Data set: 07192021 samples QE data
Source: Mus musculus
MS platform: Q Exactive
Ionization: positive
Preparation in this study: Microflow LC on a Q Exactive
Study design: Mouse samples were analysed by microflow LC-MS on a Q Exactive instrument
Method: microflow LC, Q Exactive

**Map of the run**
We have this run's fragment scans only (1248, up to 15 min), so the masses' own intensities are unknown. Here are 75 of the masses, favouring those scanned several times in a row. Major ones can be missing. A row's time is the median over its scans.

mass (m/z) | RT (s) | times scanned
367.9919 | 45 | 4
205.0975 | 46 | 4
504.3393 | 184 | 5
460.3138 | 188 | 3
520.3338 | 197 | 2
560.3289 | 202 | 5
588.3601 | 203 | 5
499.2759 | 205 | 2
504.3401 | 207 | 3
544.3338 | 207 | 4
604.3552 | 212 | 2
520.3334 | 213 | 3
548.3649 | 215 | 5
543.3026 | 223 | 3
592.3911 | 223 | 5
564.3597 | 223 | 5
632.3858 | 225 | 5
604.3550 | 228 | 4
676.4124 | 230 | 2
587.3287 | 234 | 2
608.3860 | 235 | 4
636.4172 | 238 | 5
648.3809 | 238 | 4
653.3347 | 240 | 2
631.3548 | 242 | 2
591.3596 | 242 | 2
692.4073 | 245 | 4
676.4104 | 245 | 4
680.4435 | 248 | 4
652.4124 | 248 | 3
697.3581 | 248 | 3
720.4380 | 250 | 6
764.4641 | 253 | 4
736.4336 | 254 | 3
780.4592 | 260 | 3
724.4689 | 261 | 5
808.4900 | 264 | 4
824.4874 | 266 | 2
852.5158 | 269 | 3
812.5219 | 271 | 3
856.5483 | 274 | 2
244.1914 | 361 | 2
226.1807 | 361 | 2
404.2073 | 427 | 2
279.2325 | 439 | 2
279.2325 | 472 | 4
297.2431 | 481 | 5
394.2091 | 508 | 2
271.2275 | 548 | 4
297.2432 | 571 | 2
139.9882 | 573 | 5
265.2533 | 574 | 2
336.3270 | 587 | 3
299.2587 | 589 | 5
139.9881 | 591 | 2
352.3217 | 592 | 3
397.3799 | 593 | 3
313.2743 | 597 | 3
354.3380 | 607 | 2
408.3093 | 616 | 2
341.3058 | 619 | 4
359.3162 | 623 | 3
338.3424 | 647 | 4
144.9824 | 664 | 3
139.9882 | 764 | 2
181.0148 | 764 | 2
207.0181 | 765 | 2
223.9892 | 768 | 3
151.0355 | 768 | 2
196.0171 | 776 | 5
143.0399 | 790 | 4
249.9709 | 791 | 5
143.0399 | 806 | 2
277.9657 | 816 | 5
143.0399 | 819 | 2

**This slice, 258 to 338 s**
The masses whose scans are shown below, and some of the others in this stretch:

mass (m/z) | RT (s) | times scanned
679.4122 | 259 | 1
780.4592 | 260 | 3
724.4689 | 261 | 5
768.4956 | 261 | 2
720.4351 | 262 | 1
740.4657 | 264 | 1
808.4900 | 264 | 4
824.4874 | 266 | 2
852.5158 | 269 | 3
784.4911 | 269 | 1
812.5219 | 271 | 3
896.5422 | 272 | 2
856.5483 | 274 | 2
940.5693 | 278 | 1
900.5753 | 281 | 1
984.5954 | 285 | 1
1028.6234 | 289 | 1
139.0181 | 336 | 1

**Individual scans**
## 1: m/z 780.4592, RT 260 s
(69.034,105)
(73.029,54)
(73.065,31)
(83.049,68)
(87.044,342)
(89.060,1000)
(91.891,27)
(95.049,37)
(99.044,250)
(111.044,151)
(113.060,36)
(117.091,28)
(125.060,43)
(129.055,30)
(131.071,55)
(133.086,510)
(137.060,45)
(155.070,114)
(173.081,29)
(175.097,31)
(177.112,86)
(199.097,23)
Unassigned.

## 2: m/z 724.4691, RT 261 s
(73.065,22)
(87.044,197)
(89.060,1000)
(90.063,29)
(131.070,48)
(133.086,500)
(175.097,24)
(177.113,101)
Best ion formula, uncertain: C32H70NO16+.
Peak assignments:
  87.044 = C4H7O2+
  89.060 = C4H9O2+
  131.070 = C6H11O3+
  133.086 = C6H13O3+
  177.113 = C8H17O4+
Structure candidates for C32H66O16 [M+NH4]+, most likely first:
  11% OCCOCCOCCOCCOCCOCCOCCOCCCCOCCOCCOCCOCCOCCOCCOCCO (in silico)
  4% CCOCCOCCOCCOCCOCCOCCOCCOCCOCCOCCOCCOCCOCCOCCOCCO
  85% something else

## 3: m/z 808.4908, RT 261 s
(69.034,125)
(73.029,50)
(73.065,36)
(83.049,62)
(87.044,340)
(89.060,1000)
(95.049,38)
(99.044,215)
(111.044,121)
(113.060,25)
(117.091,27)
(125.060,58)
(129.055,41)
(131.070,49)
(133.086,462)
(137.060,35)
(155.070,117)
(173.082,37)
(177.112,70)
No confident match or formula.

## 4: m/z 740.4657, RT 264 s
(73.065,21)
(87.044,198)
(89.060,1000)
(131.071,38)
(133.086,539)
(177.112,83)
Likely HO-PEG16-OH, OCCOCCOCCOCCOCCOCCOCCOCCOCCOCCOCCOCCOCCOCCOCCOCCO (C32H66O17, [M+NH4]+). Likely class: Organooxygen compounds.
Peak assignments:
  87.044 = C4H7O2+
  89.060 = C4H9O2+
  133.086 = C6H13O3+
  177.112 = C8H17O4+
Structure candidates for C32H66O17 [M+NH4]+, most likely first:
  84% HO-PEG16-OH, OCCOCCOCCOCCOCCOCCOCCOCCOCCOCCOCCOCCOCCOCCOCCOCCO
  16% something else

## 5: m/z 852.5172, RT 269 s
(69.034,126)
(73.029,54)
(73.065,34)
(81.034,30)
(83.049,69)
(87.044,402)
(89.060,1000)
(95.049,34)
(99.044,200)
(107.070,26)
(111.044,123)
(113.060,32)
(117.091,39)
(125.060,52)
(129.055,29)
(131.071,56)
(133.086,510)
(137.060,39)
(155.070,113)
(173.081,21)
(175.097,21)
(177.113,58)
No confident match or formula.

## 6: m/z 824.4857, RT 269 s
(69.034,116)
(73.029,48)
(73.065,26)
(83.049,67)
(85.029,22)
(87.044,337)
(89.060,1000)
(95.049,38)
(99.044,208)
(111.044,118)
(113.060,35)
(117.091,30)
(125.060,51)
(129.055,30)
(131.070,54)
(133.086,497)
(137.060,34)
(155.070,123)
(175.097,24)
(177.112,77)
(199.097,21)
Best ion formula, uncertain: C36H74NO19+.
Peak assignments:
  69.034 = C4H5O+
  73.029 = C3H5O2+
  83.049 = C5H7O+
  87.044 = C4H7O2+
  89.060 = C4H9O2+
  99.044 = C5H7O2+
  111.044 = C6H7O2+
  125.060 = C7H9O2+
  131.070 = C6H11O3+
  133.086 = C6H13O3+
  155.070 = C8H11O3+
  177.112 = C8H17O4+
Structure candidates for C36H70O19 [M+NH4]+, most likely first:
  9% OCCOCCOCCOCCOCCOCCOCCOCCOC1COC2C(OCCOCCOCCOCCOCCOCCOCCO)COC12 (in silico)
  3% OCCOCCOCCOCCOCCOCCOCCOCCOCCOC1COC2C(OCCOCCOCCOCCOCCOCCO)COC12 (in silico)
  88% something else

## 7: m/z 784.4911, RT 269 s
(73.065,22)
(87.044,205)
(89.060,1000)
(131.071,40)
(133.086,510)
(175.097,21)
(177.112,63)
Likely HO-PEG17-OH, OCCOCCOCCOCCOCCOCCOCCOCCOCCOCCOCCOCCOCCOCCOCCOCCOCCO (C34H70O18, [M+NH4]+). Likely class: Organooxygen compounds.
Peak assignments:
  87.044 = C4H7O2+
  89.060 = C4H9O2+
  131.071 = C6H11O3+
  133.086 = C6H13O3+
  177.112 = C8H17O4+
Structure candidates for C34H70O18 [M+NH4]+, most likely first:
  87% HO-PEG17-OH, OCCOCCOCCOCCOCCOCCOCCOCCOCCOCCOCCOCCOCCOCCOCCOCCOCCO
  13% something else

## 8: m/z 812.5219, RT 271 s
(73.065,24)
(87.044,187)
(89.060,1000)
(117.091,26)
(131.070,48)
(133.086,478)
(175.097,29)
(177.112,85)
Likely formula C36H74O18 ([M+NH4]+, ion C36H78NO18+). Likely class: Organooxygen compounds.
Peak assignments:
  87.044 = C4H7O2+
  89.060 = C4H9O2+
  131.070 = C6H11O3+
  133.086 = C6H13O3+
  177.112 = C8H17O4+

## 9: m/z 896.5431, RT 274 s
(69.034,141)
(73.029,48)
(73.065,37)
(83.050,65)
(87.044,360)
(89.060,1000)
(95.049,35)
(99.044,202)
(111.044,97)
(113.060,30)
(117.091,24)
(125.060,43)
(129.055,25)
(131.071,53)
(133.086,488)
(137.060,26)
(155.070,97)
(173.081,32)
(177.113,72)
No confident match or formula.

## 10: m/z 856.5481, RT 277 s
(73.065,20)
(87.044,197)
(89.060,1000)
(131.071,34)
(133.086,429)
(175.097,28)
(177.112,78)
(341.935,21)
Best ion formula, uncertain: C38H82NO19+. Likely class: Organooxygen compounds.
Peak assignments:
  87.044 = C4H7O2+
  89.060 = C4H9O2+
  133.086 = C6H13O3+
  177.112 = C8H17O4+
Structure candidates for C38H78O19 [M+NH4]+, most likely first:
  8% CCC(CO)(COCCOCCOCCOCCOCCOCCOCCOCCO)COCCOCCOCCOCCOCCOCCOCCOCCO (in silico)
  4% OCCOCCOCCOCCOCCOCCOCCOCCOCCCCOCCOCCOCCOCCOCCOCCOCCOCCOCCO
  88% something else

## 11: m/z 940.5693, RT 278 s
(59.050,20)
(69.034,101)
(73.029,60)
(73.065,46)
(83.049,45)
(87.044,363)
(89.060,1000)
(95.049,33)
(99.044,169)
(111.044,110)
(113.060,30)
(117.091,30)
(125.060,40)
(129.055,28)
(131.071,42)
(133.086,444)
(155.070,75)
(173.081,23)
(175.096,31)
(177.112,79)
No annotation.

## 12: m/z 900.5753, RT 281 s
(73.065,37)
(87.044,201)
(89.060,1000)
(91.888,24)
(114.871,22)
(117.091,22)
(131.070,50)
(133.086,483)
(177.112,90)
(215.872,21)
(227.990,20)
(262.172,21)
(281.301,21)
Best ion formula, uncertain: C40H86NO20+.
Peak assignments:
  87.044 = C4H7O2+
  89.060 = C4H9O2+
  131.070 = C6H11O3+
  133.086 = C6H13O3+
  177.112 = C8H17O4+

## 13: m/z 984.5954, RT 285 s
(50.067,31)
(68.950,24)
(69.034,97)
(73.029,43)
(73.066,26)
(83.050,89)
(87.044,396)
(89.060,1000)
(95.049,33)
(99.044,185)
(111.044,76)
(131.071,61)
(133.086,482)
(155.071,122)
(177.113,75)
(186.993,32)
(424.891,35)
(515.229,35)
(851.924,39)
Unassigned.

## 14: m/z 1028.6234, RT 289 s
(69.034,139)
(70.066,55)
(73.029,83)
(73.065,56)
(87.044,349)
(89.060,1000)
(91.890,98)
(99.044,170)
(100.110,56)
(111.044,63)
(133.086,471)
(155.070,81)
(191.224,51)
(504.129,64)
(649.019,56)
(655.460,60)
Unknown.

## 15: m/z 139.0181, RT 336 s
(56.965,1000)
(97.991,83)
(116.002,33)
Probably not a sample metabolite as such: calcium adduct ion, CaC4H7N2O+. A better scan would help confirm this.

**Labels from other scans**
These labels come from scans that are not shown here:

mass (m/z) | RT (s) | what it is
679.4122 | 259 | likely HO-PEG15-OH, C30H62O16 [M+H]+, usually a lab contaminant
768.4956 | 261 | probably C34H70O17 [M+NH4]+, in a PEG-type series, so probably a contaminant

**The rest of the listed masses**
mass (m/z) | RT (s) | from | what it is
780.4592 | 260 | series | probably a PEG-type polymer or detergent, in a series with steps of C2H4O
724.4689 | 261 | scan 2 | tentatively C32H70NO16+, in a PEG-type series, so probably a contaminant
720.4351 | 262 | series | probably a PEG-type polymer or detergent, in a series with steps of C2H4O
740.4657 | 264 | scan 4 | likely HO-PEG16-OH, C32H66O17 [M+NH4]+, usually a lab contaminant
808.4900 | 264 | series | probably a PEG-type polymer or detergent, in a series with steps of C2H4O
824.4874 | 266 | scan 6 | tentatively C36H74NO19+, in a PEG-type series, so probably a contaminant
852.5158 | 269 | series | probably a PEG-type polymer or detergent, in a series with steps of C2H4O
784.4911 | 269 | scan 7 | likely HO-PEG17-OH, C34H70O18 [M+NH4]+, usually a lab contaminant
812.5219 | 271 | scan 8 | probably C36H74O18 [M+NH4]+, in a PEG-type series, so probably a contaminant
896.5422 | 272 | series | probably a PEG-type polymer or detergent, in a series with steps of C2H4O
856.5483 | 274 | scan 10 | tentatively C38H82NO19+, in a PEG-type series, so probably a contaminant
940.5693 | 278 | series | probably a PEG-type polymer or detergent, in a series with steps of C2H4O
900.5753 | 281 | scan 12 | tentatively C40H86NO20+, in a PEG-type series, so probably a contaminant
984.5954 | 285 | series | probably a PEG-type polymer or detergent, in a series with steps of C2H4O
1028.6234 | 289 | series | probably a PEG-type polymer or detergent, in a series with steps of C2H4O
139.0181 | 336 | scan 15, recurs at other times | probably a calcium adduct ion (perhaps background, or a peak's tail)